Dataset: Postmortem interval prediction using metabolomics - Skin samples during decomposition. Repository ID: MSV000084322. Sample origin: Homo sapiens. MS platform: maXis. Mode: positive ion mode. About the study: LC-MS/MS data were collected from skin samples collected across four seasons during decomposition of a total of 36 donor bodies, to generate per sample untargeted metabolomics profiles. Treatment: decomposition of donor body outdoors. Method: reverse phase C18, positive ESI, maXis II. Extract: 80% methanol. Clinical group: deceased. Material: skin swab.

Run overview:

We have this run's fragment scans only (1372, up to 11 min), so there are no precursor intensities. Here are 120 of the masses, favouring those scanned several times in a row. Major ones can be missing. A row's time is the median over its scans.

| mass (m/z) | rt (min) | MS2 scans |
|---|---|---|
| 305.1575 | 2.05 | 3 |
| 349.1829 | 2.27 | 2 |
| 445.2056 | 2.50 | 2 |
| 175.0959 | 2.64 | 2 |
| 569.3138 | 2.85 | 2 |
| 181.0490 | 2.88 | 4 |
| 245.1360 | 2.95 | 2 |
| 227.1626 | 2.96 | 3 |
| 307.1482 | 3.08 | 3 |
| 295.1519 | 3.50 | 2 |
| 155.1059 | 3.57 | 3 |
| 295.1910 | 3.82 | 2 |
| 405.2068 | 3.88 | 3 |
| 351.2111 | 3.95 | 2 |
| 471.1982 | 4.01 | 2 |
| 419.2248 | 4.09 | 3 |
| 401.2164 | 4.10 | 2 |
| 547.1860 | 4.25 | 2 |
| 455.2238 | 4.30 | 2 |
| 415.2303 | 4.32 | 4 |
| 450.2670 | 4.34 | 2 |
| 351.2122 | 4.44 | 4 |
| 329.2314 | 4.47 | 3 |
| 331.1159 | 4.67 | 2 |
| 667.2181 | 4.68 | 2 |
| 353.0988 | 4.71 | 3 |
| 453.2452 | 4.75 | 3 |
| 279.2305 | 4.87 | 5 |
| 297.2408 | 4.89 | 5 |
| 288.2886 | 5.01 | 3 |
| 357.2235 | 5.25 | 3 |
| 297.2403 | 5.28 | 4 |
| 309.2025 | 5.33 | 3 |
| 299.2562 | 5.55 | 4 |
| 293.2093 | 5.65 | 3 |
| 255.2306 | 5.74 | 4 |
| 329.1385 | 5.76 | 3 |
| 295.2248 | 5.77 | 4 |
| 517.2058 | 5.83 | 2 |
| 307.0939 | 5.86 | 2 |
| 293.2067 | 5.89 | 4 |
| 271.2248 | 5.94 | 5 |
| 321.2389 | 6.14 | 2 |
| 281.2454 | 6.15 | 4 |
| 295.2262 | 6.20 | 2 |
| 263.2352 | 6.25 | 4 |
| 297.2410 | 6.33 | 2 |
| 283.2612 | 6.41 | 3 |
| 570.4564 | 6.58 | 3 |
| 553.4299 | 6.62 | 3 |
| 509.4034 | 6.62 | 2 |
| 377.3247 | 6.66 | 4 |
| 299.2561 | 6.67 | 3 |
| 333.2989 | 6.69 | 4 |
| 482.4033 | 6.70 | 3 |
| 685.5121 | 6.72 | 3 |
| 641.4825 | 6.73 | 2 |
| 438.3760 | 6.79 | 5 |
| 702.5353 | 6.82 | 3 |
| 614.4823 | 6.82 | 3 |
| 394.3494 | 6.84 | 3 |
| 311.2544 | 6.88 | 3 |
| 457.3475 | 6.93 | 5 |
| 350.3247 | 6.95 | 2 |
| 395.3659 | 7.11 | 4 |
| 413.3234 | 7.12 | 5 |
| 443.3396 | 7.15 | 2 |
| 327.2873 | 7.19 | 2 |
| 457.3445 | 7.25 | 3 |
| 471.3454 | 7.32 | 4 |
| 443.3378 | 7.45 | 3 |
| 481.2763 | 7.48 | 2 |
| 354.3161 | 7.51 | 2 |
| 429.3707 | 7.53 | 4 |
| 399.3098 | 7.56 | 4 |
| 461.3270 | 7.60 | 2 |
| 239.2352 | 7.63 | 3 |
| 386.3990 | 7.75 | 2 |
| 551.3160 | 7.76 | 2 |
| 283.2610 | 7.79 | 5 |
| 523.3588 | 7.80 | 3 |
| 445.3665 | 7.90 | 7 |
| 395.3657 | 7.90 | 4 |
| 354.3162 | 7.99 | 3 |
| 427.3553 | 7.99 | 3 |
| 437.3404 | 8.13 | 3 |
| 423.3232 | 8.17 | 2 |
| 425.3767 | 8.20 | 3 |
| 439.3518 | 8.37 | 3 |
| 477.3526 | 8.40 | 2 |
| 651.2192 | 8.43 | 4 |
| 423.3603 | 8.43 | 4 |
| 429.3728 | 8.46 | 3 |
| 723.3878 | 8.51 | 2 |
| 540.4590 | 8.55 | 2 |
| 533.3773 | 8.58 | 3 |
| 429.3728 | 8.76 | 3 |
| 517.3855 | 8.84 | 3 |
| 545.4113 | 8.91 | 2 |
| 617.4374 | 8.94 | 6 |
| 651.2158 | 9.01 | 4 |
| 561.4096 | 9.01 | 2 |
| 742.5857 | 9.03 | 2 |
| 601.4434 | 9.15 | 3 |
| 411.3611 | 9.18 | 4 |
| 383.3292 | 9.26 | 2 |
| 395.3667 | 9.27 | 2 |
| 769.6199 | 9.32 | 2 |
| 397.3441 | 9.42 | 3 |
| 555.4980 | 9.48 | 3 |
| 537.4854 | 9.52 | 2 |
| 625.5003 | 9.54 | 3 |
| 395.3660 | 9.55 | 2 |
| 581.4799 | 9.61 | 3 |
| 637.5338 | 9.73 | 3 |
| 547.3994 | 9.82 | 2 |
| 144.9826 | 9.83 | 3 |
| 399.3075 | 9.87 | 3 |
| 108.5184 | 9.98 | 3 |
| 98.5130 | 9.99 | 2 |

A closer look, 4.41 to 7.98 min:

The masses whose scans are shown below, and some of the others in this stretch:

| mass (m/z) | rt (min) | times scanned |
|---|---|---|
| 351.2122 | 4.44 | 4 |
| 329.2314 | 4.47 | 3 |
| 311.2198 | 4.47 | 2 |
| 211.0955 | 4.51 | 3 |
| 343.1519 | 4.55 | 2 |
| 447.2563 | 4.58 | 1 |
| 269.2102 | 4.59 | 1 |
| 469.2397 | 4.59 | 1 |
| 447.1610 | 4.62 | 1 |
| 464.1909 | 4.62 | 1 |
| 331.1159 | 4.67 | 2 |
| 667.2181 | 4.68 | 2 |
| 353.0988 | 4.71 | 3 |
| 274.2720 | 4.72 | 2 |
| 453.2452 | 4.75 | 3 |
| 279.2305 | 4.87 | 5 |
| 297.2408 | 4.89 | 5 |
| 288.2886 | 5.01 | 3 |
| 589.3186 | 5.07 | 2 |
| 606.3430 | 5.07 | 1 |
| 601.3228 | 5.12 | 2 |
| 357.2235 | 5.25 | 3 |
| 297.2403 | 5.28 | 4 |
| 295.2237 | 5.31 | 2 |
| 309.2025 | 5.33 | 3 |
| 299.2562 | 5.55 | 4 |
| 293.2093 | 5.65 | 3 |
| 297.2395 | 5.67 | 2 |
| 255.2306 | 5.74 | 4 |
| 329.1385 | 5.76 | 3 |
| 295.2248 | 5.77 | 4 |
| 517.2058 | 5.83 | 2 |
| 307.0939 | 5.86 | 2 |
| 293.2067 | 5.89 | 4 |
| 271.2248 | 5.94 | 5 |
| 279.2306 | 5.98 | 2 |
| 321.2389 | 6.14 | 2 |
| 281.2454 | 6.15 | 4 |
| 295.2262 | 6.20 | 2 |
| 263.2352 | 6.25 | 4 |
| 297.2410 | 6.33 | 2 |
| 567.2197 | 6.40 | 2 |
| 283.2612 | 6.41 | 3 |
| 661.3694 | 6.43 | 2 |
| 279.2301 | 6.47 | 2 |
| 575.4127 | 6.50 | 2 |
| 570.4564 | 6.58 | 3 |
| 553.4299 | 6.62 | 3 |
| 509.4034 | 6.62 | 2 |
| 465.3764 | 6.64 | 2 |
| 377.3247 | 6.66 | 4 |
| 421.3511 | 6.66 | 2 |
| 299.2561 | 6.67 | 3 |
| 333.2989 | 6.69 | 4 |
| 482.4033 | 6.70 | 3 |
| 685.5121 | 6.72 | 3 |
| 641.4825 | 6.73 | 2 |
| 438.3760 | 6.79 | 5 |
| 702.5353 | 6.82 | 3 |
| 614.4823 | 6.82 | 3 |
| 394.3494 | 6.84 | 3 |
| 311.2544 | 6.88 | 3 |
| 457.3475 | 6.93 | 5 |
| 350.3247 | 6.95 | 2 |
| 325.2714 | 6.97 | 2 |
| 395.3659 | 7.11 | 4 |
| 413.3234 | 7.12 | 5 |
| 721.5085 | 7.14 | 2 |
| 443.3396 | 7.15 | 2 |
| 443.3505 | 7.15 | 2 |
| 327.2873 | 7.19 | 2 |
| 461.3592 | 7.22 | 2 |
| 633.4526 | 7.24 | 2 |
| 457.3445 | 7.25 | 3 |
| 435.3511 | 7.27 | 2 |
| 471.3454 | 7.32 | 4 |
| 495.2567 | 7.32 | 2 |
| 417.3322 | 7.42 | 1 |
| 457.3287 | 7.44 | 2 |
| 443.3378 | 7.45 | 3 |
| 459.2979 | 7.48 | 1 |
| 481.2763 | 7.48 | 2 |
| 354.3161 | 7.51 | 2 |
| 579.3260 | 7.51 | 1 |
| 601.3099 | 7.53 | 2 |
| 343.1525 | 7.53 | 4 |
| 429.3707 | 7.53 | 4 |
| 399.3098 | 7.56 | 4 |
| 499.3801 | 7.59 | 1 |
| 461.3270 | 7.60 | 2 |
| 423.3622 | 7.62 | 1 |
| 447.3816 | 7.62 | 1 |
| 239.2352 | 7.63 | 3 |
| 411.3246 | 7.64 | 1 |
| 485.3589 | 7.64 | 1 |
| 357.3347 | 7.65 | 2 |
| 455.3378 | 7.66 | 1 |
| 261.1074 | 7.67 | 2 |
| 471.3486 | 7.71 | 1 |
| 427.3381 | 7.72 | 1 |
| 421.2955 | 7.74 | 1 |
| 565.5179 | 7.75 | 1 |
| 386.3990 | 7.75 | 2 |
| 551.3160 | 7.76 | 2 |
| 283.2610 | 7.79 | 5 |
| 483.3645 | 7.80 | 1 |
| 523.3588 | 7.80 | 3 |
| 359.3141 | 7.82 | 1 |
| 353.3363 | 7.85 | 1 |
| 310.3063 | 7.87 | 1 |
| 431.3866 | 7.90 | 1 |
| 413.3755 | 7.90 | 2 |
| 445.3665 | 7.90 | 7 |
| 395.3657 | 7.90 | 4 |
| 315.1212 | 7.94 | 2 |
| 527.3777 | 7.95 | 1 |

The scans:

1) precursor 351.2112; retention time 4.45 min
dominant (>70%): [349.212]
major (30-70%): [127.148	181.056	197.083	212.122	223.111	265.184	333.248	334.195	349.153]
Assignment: Best ion formula, uncertain: C18H32NaO5+. This ion alone may not settle the call.

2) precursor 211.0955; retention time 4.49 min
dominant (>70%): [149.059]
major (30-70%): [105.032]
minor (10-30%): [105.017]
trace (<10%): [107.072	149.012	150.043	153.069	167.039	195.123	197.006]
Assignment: [M+H]+ of C11H14O4, probably 2-(2-Hydroxyethoxy)ethyl benzoate, O=C(OCCOCCO)c1ccccc1. (p = 0.76). Likely class: Benzene and substituted derivatives. This scan alone may not settle the call.
Candidates for C11H14O4 [M+H]+, with the chance of each:
- 2-(2-Hydroxyethoxy)ethyl benzoate, O=C(OCCOCCO)c1ccccc1 (0.76)
- none of these (0.24)
Annotated peaks:
- 105.017 C3H5O4+
- 105.032 C7H5O+ benzoyl
- 107.072 C4H11O3+ (*OCCOCCO)
- 149.059 C9H9O2+ (*CCOC(=O)c1ccccc1)

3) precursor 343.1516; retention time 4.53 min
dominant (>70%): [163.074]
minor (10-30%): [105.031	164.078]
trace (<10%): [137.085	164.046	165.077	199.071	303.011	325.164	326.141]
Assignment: [M+H]+ of C20H22O5, probably Di(propylene glycol) dibenzoate, CC(COCC(C)OC(=O)c1ccccc1)OC(=O)c1ccccc1. This scan alone may not settle the call. (p = 0.74).
Candidates for C20H22O5 [M+H]+, with the chance of each:
- Di(propylene glycol) dibenzoate, CC(COCC(C)OC(=O)c1ccccc1)OC(=O)c1ccccc1 (0.74)
- 2-(2-benzoyloxypropoxy)propyl benzoate, CC(COC(=O)c1ccccc1)OCC(C)OC(=O)c1ccccc1 (0.05)
- none of these (0.21)
Annotated peaks:
- 163.074 C10H11O2+ (*CC(C)OC(=O)c1ccccc1)

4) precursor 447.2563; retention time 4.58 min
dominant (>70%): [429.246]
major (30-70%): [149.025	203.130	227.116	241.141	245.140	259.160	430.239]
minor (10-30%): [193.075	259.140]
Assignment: Best ion formula, uncertain: C22H39O9+.
Annotated peaks:
- 149.025 C8H5O3+
- 203.130 C10H19O4+
- 241.141 C13H21O4+
- 245.140 C12H21O5+
- 429.246 C22H37O8+

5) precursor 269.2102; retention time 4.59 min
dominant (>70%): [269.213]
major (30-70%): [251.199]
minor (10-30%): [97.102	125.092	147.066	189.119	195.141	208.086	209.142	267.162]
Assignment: Best ion formula, uncertain: C16H29O3+. This scan alone may not settle the call.

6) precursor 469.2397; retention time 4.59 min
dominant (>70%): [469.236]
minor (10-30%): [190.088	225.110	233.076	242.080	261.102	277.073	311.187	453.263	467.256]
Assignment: Ion formula C22H38NaO9+; adduct and structure open. This ion alone may not settle the call.

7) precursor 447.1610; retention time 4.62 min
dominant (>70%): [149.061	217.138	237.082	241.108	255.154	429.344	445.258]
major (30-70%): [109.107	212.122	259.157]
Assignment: Ion formula C23H27O9+; adduct and structure open. This scan alone may not settle the call. Some main peaks are unassigned, so the spectrum may be mixed.

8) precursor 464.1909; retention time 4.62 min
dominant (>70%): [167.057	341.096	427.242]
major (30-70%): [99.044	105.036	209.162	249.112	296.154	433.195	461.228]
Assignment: Best ion formula, uncertain: C23H30NO9+. This scan alone may not settle the call.

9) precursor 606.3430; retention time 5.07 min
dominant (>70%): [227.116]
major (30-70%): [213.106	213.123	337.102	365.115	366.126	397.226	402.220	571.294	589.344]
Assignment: Best ion formula, uncertain: C29H52NO12+. This ion alone may not settle the call.

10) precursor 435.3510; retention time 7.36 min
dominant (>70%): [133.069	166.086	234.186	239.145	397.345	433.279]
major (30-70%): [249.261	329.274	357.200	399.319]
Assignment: Best ion formula, uncertain: C27H47O4+. This scan alone may not settle the call. Some main peaks are unassigned, so the spectrum may be mixed.

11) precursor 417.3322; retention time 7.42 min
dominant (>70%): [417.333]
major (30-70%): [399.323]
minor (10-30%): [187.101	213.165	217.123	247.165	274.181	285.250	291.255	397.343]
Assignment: Best ion formula, uncertain: C27H45O3+. This scan alone may not settle the call. Some main peaks are unassigned, so the spectrum may be mixed.

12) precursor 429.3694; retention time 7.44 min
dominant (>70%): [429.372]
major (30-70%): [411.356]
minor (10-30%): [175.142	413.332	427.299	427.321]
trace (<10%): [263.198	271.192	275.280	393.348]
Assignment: Best ion formula, uncertain: C29H49O2+. This scan alone may not settle the call.

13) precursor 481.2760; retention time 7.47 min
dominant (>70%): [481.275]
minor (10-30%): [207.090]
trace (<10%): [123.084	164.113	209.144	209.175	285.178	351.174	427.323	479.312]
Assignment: Ion formula C24H42NaO8+; adduct and structure open. This ion alone may not settle the call.

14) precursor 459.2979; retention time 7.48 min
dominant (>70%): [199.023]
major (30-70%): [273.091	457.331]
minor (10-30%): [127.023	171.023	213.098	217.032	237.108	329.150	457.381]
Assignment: Best ion formula, uncertain: C24H43O8+. This scan alone may not settle the call. Some main peaks are unassigned, so the spectrum may be mixed.

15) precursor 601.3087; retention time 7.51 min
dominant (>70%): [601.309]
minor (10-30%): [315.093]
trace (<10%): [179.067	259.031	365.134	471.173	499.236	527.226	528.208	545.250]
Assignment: Best ion formula, uncertain: C28H51NaO10P+. This scan alone may not settle the call.

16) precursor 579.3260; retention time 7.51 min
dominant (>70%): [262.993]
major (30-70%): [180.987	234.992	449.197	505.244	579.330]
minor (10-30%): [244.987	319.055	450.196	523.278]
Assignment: Best ion formula, uncertain: C28H52O10P+. This scan alone may not settle the call.

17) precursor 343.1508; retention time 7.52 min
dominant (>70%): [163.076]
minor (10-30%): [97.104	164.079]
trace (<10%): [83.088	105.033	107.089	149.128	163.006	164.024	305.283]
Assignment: Likely Di(propylene glycol) dibenzoate, CC(COCC(C)OC(=O)c1ccccc1)OC(=O)c1ccccc1 or a close isomer (C20H22O5, [M+H]+). (p = 0.75).
Candidates for C20H22O5 [M+H]+, with the chance of each:
- Di(propylene glycol) dibenzoate, CC(COCC(C)OC(=O)c1ccccc1)OC(=O)c1ccccc1 (0.43)
- 3-(2-benzoyloxypropoxy)propyl benzoate, CC(COCCCOC(=O)c1ccccc1)OC(=O)c1ccccc1 (0.04)
- none of these (0.53)
Annotated peaks:
- 105.033 C7H5O+
- 163.076 C10H11O2+

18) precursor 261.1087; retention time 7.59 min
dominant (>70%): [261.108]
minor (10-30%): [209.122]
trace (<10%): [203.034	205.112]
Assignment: Best ion formula, uncertain: C13H18NaO4+. This ion alone may not settle the call.

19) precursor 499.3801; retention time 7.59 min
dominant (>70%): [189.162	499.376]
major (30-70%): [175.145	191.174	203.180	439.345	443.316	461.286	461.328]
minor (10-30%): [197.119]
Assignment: Best ion formula, uncertain: C32H51O4+. This scan alone may not settle the call. Some main peaks are unassigned, so the spectrum may be mixed.

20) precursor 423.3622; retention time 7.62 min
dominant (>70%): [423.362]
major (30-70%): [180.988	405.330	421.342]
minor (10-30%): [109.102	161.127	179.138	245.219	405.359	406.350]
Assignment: Best ion formula, uncertain: C30H47O+. This ion alone may not settle the call. Some main peaks are unassigned, so the spectrum may be mixed.

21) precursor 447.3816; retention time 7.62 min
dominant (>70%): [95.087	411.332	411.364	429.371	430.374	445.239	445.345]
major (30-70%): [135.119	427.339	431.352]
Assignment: Best ion formula, uncertain: C29H51O3+. Some main peaks are unassigned, so the spectrum may be mixed.

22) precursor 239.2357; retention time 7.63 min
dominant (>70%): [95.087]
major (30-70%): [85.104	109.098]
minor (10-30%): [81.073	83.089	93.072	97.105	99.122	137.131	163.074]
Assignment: Ion formula C16H31O+; adduct and structure open. This scan alone may not settle the call. Some main peaks are unassigned, so the spectrum may be mixed.

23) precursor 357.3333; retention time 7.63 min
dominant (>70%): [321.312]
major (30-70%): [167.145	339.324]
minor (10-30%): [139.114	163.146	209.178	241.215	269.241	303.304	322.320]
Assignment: Best ion formula, uncertain: C22H45O3+. This scan alone may not settle the call. (p = 0.80).
Annotated peaks:
- 167.145 C11H19O+
- 241.215 C15H29O2+
- 303.304 C22H39+
- 321.312 C22H41O+
- 339.324 C22H43O2+

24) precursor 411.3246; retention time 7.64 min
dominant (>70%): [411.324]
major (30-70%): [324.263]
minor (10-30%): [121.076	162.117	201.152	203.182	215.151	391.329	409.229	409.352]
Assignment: Best ion formula, uncertain: C28H43O2+. This scan alone may not settle the call. Some main peaks are unassigned, so the spectrum may be mixed.

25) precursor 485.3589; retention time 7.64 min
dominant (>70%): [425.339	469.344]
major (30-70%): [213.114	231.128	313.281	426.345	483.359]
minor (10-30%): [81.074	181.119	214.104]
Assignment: Neutral losses: C2H4O2 to 425.339. Formula: undetermined. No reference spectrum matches.

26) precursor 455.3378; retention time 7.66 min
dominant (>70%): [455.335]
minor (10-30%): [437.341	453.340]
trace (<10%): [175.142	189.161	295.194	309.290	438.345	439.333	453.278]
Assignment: Best ion formula, uncertain: C24H48NaO6+. This ion alone may not settle the call.

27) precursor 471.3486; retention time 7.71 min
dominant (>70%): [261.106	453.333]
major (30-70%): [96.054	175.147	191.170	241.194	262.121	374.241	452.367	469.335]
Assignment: Best ion formula, uncertain: C30H47O4+. This scan alone may not settle the call.

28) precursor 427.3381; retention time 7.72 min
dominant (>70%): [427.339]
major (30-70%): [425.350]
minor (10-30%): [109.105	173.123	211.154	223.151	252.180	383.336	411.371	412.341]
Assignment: Formula: undetermined. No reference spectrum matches.

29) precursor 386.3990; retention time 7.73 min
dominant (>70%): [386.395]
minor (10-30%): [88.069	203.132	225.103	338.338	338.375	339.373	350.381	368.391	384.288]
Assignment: Neutral losses: H2O to 368.391, 2 H2O to 350.381. Formula: undetermined. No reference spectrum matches.

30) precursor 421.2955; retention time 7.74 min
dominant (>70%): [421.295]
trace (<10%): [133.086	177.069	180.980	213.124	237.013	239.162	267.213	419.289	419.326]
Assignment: Best ion formula, uncertain: C23H42NaO5+. This ion alone may not settle the call.

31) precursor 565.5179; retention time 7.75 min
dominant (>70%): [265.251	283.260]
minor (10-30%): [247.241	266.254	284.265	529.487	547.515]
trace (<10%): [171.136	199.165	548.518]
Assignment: Ion formula C36H69O4+; adduct and structure open. This scan alone may not settle the call. (p = 0.97).
Annotated peaks:
- 247.241 C18H31+
- 265.251 C18H33O+
- 283.260 C18H35O2+

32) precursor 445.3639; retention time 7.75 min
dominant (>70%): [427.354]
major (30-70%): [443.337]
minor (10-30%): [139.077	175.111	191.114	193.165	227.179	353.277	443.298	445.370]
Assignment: Best ion formula, uncertain: C29H49O3+. This scan alone may not settle the call. Some main peaks are unassigned, so the spectrum may be mixed.

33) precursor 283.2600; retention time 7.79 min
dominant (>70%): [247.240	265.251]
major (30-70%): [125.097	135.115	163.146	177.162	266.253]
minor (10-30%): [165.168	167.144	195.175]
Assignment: Ion formula C18H35O2+; adduct and structure open. This scan alone may not settle the call. Some main peaks are unassigned, so the spectrum may be mixed.

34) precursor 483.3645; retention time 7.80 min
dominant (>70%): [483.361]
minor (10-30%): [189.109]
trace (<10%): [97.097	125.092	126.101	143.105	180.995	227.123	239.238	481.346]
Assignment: Formula: undetermined. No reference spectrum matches.

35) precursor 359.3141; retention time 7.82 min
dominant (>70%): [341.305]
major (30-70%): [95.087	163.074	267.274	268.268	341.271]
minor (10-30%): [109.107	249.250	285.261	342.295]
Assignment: Likely the lipid MG 18:0 (C21H42O4, [M+H]+). Some main peaks are unassigned, so the spectrum may be mixed.

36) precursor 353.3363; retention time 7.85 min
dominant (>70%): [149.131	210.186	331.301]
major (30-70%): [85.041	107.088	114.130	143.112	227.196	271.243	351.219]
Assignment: Low-mass fragments fit 85.041 C3H5N2O+. Formula: undetermined. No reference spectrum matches.

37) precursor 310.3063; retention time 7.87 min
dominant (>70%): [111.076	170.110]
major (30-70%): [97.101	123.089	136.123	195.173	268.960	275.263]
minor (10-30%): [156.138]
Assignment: Best ion formula, uncertain: C20H40NO+. This scan alone may not settle the call.

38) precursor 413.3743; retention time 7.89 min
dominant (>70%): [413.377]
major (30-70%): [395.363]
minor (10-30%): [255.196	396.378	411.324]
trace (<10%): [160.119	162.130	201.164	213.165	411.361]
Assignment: Ion formula C29H49O+; adduct and structure open. This scan alone may not settle the call.

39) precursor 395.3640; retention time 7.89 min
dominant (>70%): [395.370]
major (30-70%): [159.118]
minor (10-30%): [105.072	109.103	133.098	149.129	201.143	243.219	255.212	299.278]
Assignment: Best ion formula, uncertain: C29H47+. This scan alone may not settle the call. Some main peaks are unassigned, so the spectrum may be mixed.

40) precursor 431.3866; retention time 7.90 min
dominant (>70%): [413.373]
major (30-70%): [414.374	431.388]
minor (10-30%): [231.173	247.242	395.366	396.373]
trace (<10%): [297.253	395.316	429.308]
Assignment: Best ion formula, uncertain: C29H51O2+.

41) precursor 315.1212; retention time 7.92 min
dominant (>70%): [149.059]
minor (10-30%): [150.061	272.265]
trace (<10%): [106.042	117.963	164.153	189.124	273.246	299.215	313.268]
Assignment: [M+H]+ of C18H18O5, probably Diethylene glycol dibenzoate, O=C(OCCOCCOC(=O)c1ccccc1)c1ccccc1. This scan alone may not settle the call. (p = 0.87).
Candidates for C18H18O5 [M+H]+, with the chance of each:
- Diethylene glycol dibenzoate, O=C(OCCOCCOC(=O)c1ccccc1)c1ccccc1 (0.87)
- none of these (0.13)
Annotated peaks:
- 149.059 C9H9O2+ (*CCOC(=O)c1ccccc1)

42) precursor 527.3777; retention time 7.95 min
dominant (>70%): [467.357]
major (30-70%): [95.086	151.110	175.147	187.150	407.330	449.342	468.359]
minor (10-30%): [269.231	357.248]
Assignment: Ion formula C33H51O5+; adduct and structure open. This scan alone may not settle the call. (p = 0.91).
Annotated peaks:
- 95.086 C7H11+
- 151.110 C10H15O+
- 175.147 C13H19+
- 187.150 C14H19+
- 407.330 C29H43O+
- 449.342 C31H45O2+
- 467.357 C31H47O3+

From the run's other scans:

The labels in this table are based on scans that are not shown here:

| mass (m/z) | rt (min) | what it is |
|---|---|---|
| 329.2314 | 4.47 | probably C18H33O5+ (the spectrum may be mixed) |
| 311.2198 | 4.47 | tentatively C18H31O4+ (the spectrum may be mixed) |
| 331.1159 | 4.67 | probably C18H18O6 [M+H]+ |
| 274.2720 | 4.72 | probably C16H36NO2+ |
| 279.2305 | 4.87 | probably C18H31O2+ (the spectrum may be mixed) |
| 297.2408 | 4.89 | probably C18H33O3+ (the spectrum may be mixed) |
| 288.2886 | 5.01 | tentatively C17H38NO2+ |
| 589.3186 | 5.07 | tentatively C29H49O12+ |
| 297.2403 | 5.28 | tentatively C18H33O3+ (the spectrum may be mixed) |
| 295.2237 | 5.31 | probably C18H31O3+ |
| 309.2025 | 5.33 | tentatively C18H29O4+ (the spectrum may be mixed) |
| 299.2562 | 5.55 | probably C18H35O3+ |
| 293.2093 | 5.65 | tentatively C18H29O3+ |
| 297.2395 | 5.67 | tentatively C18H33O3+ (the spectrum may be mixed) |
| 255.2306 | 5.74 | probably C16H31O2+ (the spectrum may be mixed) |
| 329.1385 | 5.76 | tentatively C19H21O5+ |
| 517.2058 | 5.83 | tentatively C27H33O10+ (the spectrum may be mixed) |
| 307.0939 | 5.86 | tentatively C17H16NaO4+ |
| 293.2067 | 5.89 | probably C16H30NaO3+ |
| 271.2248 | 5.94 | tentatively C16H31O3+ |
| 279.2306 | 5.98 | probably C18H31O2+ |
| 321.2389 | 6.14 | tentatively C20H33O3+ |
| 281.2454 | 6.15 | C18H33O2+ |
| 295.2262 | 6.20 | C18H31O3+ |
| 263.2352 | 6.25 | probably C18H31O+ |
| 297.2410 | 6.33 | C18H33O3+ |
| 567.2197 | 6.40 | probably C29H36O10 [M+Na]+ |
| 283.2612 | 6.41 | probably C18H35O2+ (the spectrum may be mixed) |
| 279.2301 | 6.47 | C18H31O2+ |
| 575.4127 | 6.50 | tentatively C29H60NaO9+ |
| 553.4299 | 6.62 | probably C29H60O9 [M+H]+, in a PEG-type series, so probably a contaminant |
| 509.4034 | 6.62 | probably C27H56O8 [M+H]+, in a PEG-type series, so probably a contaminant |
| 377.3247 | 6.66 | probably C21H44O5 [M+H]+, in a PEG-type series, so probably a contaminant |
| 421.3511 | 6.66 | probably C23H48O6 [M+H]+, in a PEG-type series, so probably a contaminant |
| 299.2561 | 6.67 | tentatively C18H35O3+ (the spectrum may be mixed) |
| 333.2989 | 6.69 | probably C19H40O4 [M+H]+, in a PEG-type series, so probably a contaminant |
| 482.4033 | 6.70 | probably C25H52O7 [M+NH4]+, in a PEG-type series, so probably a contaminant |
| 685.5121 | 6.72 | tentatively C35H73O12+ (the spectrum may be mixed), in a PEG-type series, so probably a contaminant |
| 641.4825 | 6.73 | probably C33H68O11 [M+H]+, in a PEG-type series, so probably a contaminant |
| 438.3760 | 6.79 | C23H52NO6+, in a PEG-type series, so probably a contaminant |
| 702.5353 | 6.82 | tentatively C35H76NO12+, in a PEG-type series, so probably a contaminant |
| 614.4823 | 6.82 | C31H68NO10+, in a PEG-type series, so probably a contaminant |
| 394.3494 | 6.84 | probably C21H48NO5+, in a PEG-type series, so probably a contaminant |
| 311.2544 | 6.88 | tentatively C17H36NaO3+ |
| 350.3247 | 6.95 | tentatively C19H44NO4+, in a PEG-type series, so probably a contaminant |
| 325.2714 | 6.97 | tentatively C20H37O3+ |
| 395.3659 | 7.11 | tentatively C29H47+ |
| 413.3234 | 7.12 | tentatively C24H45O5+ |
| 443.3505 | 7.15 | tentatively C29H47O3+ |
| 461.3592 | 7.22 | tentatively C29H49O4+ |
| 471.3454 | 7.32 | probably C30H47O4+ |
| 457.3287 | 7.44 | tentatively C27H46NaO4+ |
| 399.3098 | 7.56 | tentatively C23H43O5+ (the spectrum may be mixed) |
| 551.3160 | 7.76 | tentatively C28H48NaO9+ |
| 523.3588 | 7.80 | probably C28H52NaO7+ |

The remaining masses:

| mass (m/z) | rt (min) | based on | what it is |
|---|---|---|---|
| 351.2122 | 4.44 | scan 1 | tentatively C18H32NaO5+ |
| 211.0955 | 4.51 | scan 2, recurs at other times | likely 2-(2-Hydroxyethoxy)ethyl benzoate, C11H14O4 [M+H]+, usually a lab contaminant (perhaps background, or a peak's tail) |
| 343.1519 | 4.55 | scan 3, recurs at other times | likely Di(propylene glycol) dibenzoate, C20H22O5 [M+H]+, usually a lab contaminant (perhaps background, or a peak's tail) |
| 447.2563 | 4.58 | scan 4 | tentatively C22H39O9+ |
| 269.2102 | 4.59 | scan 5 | tentatively C16H29O3+ |
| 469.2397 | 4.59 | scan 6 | probably C22H38NaO9+ |
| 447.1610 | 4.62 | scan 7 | probably C23H27O9+ (the spectrum may be mixed) |
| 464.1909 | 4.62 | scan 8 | tentatively C23H30NO9+ |
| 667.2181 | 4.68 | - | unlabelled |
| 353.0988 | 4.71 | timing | probably [M+Na]+ of the molecule that gives 331.1159 (C18H18O6) |
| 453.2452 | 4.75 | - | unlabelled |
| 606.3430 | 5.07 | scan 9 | tentatively C29H52NO12+ |
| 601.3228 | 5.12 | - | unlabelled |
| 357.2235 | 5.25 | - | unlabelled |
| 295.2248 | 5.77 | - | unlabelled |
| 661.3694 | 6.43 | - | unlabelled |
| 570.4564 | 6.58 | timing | probably [M+NH4]+ of the molecule that gives 553.4299 (C29H60O9), in a PEG-type series, so probably a contaminant |
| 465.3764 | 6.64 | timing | probably [M+H]+ of the molecule that gives 482.4033 (C25H52O7), in a PEG-type series, so probably a contaminant |
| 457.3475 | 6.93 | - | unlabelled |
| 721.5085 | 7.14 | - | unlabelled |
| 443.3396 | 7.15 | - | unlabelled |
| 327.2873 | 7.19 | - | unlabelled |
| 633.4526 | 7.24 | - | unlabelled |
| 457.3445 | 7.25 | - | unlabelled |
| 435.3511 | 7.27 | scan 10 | tentatively C27H47O4+ (the spectrum may be mixed) |
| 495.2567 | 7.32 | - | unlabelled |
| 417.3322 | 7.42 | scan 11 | tentatively C27H45O3+ (the spectrum may be mixed) |
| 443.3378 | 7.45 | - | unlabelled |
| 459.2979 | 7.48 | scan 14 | tentatively C24H43O8+ (the spectrum may be mixed) |
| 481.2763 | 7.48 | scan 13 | probably C24H42NaO8+ |
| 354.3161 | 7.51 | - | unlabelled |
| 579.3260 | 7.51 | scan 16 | tentatively C28H52O10P+ |
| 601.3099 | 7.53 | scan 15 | tentatively C28H51NaO10P+ |
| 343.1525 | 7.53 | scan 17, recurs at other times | likely Di(propylene glycol) dibenzoate or an isomer, C20H22O5 [M+H]+, usually a lab contaminant (perhaps background, or a peak's tail) |
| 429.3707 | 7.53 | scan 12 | tentatively C29H49O2+ |
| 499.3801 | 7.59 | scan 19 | tentatively C32H51O4+ (the spectrum may be mixed) |
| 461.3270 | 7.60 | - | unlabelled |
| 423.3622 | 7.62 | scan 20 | tentatively C30H47O+ (the spectrum may be mixed) |
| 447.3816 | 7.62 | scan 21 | tentatively C29H51O3+ (the spectrum may be mixed) |
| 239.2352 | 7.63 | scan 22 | probably C16H31O+ (the spectrum may be mixed) |
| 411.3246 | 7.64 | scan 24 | tentatively C28H43O2+ (the spectrum may be mixed) |
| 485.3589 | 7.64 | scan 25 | unlabelled |
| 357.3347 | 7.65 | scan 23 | tentatively C22H45O3+ |
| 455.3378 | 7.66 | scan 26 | tentatively C24H48NaO6+ |
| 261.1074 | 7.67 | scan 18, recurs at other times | tentatively C13H18NaO4+ (perhaps background, or a peak's tail) |
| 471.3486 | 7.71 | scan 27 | tentatively C30H47O4+ |
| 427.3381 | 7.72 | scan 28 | unlabelled |
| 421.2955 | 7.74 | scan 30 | tentatively C23H42NaO5+ |
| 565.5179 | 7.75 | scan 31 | probably C36H69O4+ |
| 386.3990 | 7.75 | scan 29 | unlabelled |
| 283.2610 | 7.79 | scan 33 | probably C18H35O2+ (the spectrum may be mixed) |
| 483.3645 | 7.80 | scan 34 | unlabelled |
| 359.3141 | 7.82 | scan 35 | likely MG 18:0, C21H42O4 [M+H]+ (the spectrum may be mixed) |
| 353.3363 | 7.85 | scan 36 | unlabelled |
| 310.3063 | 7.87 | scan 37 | tentatively C20H40NO+ |
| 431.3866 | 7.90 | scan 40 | tentatively C29H51O2+ |
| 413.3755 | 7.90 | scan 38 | probably C29H49O+ |
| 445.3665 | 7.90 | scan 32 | tentatively C29H49O3+ (the spectrum may be mixed) |
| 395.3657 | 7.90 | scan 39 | tentatively C29H47+ (the spectrum may be mixed) |
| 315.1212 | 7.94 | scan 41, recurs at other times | likely Diethylene glycol dibenzoate, C18H18O5 [M+H]+, usually a lab contaminant (perhaps background, or a peak's tail) |
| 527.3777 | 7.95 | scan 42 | probably C33H51O5+ |

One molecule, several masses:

- At 4.67 min, 2 masses probably come from one molecule, C18H18O6: 331.1159 [M+H]+ and 353.0988 [M+Na]+.
- At 6.62 min, 2 masses probably come from one molecule, C29H60O9, in a PEG-type series, so probably a contaminant: 553.4299 [M+H]+ and 570.4564 [M+NH4]+.
- At 6.70 min, 2 masses probably come from one molecule, C25H52O7, in a PEG-type series, so probably a contaminant: 482.4033 [M+NH4]+ and 465.3764 [M+H]+.